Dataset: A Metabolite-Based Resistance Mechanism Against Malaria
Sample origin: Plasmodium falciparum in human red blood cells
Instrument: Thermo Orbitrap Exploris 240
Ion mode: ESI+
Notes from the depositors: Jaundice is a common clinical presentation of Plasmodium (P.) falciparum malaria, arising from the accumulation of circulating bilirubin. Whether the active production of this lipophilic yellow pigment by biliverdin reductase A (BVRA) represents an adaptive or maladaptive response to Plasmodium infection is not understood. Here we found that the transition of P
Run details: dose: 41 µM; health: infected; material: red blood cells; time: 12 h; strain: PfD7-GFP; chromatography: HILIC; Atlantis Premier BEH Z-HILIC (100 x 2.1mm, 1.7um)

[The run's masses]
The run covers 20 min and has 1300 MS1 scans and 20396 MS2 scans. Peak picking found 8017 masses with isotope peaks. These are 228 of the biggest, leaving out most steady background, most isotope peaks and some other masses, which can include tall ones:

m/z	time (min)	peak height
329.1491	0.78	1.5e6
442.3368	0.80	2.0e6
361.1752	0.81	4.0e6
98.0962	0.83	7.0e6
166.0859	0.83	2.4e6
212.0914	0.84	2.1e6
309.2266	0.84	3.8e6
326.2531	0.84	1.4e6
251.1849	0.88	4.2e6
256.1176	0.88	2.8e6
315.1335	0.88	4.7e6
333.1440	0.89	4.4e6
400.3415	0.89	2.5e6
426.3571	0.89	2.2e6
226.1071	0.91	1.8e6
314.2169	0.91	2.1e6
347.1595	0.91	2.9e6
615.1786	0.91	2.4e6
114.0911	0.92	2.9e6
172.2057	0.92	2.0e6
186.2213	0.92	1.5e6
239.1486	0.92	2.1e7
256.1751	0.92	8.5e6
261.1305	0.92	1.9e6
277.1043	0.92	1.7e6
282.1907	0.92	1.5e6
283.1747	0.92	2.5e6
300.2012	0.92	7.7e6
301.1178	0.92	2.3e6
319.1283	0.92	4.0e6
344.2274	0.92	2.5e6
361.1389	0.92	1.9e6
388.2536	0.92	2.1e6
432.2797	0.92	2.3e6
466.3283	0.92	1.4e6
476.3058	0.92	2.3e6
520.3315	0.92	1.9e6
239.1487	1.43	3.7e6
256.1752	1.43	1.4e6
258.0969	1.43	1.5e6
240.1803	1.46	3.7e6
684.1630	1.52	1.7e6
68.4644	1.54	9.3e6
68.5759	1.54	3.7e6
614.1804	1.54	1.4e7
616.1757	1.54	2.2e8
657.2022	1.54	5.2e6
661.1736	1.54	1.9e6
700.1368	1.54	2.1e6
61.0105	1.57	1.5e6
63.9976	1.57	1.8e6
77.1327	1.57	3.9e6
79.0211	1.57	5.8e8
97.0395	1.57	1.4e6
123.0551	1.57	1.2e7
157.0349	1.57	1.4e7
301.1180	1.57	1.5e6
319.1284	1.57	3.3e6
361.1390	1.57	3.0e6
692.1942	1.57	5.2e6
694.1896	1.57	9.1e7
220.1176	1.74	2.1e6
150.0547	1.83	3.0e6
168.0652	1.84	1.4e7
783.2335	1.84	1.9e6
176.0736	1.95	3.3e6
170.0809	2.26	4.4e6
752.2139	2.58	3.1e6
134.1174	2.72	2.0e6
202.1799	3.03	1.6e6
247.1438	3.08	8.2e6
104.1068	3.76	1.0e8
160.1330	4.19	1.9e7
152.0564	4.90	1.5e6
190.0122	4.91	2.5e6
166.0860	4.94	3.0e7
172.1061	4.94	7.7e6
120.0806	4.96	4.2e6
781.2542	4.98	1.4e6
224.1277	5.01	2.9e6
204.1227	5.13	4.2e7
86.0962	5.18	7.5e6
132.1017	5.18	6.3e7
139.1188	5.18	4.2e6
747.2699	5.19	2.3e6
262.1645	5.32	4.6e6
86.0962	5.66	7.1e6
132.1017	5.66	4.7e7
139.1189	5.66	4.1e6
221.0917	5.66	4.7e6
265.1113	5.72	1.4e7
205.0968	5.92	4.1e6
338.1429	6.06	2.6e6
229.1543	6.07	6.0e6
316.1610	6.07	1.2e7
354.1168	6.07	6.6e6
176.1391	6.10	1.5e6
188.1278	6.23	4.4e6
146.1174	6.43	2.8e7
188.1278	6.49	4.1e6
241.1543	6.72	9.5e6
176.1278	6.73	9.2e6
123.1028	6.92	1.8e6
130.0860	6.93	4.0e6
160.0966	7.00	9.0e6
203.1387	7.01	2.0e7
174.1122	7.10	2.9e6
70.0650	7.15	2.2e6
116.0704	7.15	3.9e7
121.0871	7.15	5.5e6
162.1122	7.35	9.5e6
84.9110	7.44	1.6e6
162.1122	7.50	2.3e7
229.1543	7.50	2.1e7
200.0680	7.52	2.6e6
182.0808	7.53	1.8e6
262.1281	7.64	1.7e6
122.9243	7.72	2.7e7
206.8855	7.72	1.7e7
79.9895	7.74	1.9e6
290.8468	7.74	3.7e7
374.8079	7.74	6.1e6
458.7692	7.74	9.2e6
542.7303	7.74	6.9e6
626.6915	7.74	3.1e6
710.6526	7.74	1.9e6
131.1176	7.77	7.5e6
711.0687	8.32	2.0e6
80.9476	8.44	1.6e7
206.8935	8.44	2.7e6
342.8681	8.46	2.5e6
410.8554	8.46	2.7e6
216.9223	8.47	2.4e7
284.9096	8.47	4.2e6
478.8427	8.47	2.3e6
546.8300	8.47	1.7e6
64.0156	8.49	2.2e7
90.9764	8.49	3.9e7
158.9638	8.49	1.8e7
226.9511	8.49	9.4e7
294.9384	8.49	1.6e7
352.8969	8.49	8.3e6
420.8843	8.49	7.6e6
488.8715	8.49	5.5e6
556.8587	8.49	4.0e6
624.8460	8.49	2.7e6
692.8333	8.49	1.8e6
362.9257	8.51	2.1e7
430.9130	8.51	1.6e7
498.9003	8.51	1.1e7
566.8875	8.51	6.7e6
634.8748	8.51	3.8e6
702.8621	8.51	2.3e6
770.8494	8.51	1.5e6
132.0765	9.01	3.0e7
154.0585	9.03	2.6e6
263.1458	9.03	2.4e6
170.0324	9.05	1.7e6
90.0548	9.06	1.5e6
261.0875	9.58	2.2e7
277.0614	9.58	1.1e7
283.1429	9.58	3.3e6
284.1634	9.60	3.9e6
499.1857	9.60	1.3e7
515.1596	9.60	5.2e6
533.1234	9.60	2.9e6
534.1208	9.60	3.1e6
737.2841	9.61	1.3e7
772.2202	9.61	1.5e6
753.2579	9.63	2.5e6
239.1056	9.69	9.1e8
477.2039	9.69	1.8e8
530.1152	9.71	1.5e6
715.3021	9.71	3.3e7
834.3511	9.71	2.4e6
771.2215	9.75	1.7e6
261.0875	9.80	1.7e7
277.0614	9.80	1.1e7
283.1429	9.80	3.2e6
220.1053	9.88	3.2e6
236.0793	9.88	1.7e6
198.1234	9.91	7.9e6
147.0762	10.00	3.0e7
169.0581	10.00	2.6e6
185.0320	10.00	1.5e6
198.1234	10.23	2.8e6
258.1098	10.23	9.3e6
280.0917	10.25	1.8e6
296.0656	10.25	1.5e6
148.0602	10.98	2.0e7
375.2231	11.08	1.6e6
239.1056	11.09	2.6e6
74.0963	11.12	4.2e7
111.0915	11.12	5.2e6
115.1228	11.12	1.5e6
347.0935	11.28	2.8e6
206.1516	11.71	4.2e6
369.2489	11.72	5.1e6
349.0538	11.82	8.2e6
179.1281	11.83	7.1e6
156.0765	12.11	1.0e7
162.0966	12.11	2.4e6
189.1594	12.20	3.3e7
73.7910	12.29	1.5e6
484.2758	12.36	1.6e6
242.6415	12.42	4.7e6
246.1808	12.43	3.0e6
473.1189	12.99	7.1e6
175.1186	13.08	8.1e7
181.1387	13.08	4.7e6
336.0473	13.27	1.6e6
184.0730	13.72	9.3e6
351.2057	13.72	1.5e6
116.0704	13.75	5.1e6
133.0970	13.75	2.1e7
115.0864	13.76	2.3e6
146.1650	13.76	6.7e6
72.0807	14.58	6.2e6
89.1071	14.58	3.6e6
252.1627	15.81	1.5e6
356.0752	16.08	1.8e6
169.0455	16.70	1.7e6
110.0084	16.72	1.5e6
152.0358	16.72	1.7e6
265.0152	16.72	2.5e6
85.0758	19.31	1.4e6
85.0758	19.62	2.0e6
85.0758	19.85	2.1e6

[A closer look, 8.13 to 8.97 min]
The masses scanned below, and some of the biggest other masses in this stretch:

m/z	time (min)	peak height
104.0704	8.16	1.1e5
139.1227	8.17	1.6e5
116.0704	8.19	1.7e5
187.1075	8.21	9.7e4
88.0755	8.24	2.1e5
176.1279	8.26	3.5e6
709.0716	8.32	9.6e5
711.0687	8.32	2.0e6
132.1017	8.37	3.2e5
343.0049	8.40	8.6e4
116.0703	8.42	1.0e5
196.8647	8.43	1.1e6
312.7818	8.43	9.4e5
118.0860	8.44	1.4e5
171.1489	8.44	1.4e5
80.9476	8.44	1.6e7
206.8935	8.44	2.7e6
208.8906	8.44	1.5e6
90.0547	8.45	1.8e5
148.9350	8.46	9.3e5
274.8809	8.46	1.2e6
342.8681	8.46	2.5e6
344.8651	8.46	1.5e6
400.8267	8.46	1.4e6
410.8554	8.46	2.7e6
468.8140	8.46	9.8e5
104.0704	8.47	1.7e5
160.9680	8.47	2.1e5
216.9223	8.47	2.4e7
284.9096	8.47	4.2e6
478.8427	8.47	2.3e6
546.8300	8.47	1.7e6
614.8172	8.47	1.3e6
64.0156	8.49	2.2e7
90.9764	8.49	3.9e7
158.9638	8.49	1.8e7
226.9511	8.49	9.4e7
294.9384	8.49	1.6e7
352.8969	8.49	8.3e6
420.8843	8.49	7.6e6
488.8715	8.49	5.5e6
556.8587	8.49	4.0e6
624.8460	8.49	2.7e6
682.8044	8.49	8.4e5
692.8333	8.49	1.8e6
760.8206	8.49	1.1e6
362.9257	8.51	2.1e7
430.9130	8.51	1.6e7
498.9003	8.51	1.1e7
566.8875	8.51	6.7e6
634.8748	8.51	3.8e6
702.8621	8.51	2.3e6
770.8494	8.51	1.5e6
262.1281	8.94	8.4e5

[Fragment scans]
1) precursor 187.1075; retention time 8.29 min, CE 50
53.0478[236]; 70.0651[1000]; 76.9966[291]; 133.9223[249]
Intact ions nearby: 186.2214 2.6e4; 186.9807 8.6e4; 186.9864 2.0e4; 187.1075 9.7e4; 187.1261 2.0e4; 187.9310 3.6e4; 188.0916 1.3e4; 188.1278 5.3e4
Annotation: Ion C8H15N2O3+, likely [M+H]+ of C8H14N2O3; structure open. Confidence 0.83. Class: Carboxylic acids and derivatives. The spectrum may be mixed.
Structure candidates for C8H14N2O3 [M+H]+, most likely first: Alanyl-proline, CC(N)C(=O)N1CCCC1C(=O)O: 35%; Methyl prolylglycinate, COC(=O)CNC(=O)C1CCCN1: 4%; not listed: 61%

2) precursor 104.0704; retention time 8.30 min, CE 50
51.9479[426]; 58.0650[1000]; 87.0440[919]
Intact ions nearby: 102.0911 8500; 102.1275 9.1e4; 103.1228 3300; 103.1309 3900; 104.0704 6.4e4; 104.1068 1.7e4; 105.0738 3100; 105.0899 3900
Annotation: Losses from the precursor: NH3 to 87.0440, CH2O2 to 58.0650. Ion formula C4H10NO2+; adduct and structure open. Confidence 1.00.

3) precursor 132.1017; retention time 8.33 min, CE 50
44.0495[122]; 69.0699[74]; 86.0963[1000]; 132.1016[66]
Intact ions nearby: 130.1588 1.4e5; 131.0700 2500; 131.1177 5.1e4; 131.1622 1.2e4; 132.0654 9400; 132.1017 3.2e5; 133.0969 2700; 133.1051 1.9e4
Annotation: Losses from the precursor: CH2O2 to 86.0963. [M+H]+ of C6H13NO2; probably Leucine, CC(C)CC(N)C(=O)O or a near isomer. Confidence 0.82. Class: Carboxylic acids and derivatives.

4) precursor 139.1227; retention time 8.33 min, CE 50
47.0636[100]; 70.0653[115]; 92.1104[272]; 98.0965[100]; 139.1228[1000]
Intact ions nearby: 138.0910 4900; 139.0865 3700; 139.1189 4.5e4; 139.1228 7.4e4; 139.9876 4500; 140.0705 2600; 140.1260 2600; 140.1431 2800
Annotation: Best ion formula, uncertain: C8H15N2+.

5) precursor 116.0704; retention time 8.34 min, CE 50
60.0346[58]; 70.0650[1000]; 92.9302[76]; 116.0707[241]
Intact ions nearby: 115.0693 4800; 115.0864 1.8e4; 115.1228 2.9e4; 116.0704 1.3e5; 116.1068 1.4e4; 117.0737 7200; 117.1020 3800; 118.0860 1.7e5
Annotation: Losses from the precursor: CH2O2 to 70.0650. Ion C5H10NO2+, likely [M+H]+ of C5H9NO2; structure open. Confidence 0.83.
Structure candidates for C5H9NO2 [M+H]+, most likely first: Proline, O=C(O)C1CCCN1: 37%; Allylglycine, C=CCC(N)C(=O)O: 3%; not listed: 60%

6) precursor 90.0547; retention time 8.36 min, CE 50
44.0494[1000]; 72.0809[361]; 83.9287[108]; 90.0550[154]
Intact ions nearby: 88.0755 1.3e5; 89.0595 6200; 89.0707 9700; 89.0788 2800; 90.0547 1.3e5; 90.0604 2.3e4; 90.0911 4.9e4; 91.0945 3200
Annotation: Losses from the precursor: CH2O2 to 44.0494. Ion C3H8NO2+, likely [M+H]+ of C3H7NO2; structure open. Confidence 0.76.
Structure candidates for C3H7NO2 [M+H]+, most likely first: Sarcosine, CNCC(=O)O: 14%; Alanine, CC(N)C(=O)O: 3%; not listed: 83%

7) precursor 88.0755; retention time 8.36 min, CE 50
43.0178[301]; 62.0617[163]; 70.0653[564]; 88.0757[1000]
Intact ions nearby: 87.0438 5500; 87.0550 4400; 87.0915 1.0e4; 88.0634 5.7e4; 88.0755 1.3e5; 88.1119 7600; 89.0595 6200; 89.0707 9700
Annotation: Losses from the precursor: H2O to 70.0653, C2H7N to 43.0178. Assigned product ions: 70.0653 C4H8N+, 43.0178 C2H3O+. Ion C4H10NO+, likely [M+H]+ of C4H9NO; structure open. Confidence 0.88.
Structure candidates for C4H9NO [M+H]+, most likely first: 3-aminobut-3-en-2-ol, C=C(N)C(C)O: 15%; 2-(1-Aziridinyl)ethanol, OCCN1CC1: 7%; 2-aminobut-3-en-2-ol, C=CC(C)(N)O: 5%; not listed: 73%

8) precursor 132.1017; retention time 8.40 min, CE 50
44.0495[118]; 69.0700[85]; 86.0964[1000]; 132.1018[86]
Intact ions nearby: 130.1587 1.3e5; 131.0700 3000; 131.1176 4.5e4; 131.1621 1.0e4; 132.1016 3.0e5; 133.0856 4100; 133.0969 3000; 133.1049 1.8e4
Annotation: Losses from the precursor: CH2O2 to 86.0964. [M+H]+ of C6H13NO2; probably Leucine, CC(C)CC(N)C(=O)O or a near isomer. Confidence 0.82.

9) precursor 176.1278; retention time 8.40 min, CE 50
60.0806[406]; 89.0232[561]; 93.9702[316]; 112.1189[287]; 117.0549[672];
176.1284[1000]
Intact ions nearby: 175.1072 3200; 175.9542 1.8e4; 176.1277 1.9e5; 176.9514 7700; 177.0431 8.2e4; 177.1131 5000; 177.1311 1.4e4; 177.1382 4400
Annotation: Losses from the precursor: C3H9N to 117.0549. Ion C8H18NO3+, likely [M+H]+ of C8H17NO3; structure open. Confidence 0.85.
Structure candidates for C8H18NO3 [M]+, most likely first: 2-ethoxycarbonyloxyethyl(trimethyl)azanium, CCOC(=O)OCC[N+](C)(C)C: 19%; not listed: 81%

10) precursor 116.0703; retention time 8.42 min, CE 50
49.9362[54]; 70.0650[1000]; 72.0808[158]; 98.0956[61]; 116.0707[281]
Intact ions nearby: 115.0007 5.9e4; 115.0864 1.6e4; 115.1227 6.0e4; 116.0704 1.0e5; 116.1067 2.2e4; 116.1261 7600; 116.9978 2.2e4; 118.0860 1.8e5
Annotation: Losses from the precursor: CO2 to 72.0808, CH2O2 to 70.0650. Assigned ions: 72.0808 C4H10N+, 70.0650 C4H8N+. Ion C5H10NO2+, likely [M+H]+ of C5H9NO2; structure open. Confidence 0.85.
Structure candidates for C5H9NO2 [M+H]+, most likely first: Proline, O=C(O)C1CCCN1: 37%; not listed: 63%

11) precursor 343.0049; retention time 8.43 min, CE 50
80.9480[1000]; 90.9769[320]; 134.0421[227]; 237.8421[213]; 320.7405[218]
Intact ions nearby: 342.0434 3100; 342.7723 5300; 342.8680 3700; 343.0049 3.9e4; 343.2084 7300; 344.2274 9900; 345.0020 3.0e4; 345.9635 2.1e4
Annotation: Likely inorganic or metal-containing ion. Confidence 0.65.

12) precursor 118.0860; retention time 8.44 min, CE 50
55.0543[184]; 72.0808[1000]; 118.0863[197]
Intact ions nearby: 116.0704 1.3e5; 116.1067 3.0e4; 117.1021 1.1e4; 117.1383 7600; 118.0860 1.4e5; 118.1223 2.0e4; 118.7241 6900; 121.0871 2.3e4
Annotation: Ion formula C5H12NO2+; adduct and structure open. Confidence 1.00.

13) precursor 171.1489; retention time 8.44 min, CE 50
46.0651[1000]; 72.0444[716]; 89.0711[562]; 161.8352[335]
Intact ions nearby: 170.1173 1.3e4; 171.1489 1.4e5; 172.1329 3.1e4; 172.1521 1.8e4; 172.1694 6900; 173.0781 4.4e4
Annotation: Ion C9H19N2O+, likely [M+H]+ of C9H18N2O; structure open. Confidence 0.87.
Structure candidates for C9H18N2O [M+H]+, most likely first: 3-Cyclohexyl-1,1-dimethylurea, CN(C)C(=O)NC1CCCCC1: 13%; 1-Cyclohexyl-3-ethylurea, CCNC(=O)NC1CCCCC1: 6%; not listed: 81%

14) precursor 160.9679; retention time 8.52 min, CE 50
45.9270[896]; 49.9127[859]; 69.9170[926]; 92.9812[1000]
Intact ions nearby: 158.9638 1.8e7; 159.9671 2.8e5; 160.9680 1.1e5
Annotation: Likely inorganic or metal-containing ion. Confidence 0.65.

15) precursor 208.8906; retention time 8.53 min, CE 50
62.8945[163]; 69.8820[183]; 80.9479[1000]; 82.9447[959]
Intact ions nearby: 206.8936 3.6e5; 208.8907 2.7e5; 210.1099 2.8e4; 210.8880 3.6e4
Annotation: Likely inorganic or metal-containing ion. Confidence 0.65.

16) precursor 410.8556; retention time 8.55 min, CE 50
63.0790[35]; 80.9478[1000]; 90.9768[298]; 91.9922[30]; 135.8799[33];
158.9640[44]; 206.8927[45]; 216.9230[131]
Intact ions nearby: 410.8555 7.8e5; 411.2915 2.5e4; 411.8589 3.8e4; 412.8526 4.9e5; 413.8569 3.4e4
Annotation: Likely inorganic or metal-containing ion. Confidence 0.80.

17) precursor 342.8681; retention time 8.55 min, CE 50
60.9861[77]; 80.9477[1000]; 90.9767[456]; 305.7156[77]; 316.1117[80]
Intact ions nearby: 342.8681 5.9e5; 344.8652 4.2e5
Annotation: Likely salt cluster ion: C3H3O6Cl2Na6+. Confidence 0.95.

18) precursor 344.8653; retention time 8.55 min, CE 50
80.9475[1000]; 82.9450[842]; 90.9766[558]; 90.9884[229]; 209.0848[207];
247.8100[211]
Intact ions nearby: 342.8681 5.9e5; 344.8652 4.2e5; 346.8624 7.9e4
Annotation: Likely inorganic or metal-containing ion. Confidence 0.80.

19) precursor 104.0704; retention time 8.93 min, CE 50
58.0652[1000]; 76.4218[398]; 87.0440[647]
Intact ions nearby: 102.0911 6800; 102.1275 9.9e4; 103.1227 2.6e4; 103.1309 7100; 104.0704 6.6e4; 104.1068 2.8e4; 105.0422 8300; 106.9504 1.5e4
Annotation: Losses from the precursor: NH3 to 87.0440, CH2O2 to 58.0652. Ion C4H10NO2+, likely [M+H]+ of C4H9NO2; structure open. This scan alone may not settle the call. Confidence 0.76.
Structure candidates, most likely first: gamma-Aminobutyric acid, NCCCC(=O)O as [M+H]+: 31%; gamma-Butyrolactone, O=C1CCCO1 as [M+NH4]+: 8%; 2-hydroxy-2-methylcyclopropan-1-one, CC1(O)CC1=O as [M+NH4]+: 3%; 3-Aminobutanoic acid, CC(N)CC(=O)O as [M+H]+: 3%; not listed: 55%

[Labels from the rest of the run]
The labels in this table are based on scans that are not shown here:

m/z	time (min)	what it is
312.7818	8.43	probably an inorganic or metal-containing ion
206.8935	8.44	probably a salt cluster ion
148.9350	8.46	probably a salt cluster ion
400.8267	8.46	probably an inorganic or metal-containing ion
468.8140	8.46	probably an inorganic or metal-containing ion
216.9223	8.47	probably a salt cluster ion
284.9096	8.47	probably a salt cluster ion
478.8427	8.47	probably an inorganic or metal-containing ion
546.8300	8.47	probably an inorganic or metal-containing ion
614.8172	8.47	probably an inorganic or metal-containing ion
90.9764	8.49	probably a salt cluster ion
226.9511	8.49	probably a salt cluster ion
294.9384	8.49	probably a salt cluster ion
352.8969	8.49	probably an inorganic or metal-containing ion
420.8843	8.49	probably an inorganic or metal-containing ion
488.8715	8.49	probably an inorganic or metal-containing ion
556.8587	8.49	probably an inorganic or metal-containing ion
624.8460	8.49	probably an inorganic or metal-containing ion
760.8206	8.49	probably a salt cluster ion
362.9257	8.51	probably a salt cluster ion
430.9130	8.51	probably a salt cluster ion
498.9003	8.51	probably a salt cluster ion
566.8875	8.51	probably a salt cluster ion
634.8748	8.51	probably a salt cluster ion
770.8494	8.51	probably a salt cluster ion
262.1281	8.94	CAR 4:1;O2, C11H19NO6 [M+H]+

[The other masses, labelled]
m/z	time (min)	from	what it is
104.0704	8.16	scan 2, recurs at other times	C4H10NO2+ (perhaps background, or a peak's tail)
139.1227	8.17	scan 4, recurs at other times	tentatively C8H15N2+ (perhaps background, or a peak's tail)
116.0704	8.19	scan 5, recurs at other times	probably C5H9NO2 [M+H]+ (perhaps background, or a peak's tail)
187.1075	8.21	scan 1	probably C8H14N2O3 [M+H]+ (the spectrum may be mixed)
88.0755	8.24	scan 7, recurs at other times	probably C4H9NO [M+H]+ (perhaps background, or a peak's tail)
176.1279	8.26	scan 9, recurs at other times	probably C8H17NO3 [M+H]+ (perhaps background, or a peak's tail)
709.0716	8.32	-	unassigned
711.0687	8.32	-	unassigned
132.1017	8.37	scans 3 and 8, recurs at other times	likely Leucine or an isomer, C6H13NO2 [M+H]+ (perhaps background, or a peak's tail)
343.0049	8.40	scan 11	probably an inorganic or metal-containing ion
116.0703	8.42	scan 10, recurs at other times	probably C5H9NO2 [M+H]+ (perhaps background, or a peak's tail)
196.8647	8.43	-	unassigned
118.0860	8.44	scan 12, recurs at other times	C5H12NO2+ (perhaps background, or a peak's tail)
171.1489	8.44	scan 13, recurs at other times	probably C9H18N2O [M+H]+ (perhaps background, or a peak's tail)
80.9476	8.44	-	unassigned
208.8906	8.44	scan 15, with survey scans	probably an isotope peak of 206.8935
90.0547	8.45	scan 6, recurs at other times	probably C3H7NO2 [M+H]+ (perhaps background, or a peak's tail)
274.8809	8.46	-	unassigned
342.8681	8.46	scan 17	probably a salt cluster ion
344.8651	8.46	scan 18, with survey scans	probably an isotope peak of 342.8681
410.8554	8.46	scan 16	probably an inorganic or metal-containing ion
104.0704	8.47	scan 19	probably C4H9NO2 [M+H]+
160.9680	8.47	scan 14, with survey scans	probably an isotope peak of 158.9638
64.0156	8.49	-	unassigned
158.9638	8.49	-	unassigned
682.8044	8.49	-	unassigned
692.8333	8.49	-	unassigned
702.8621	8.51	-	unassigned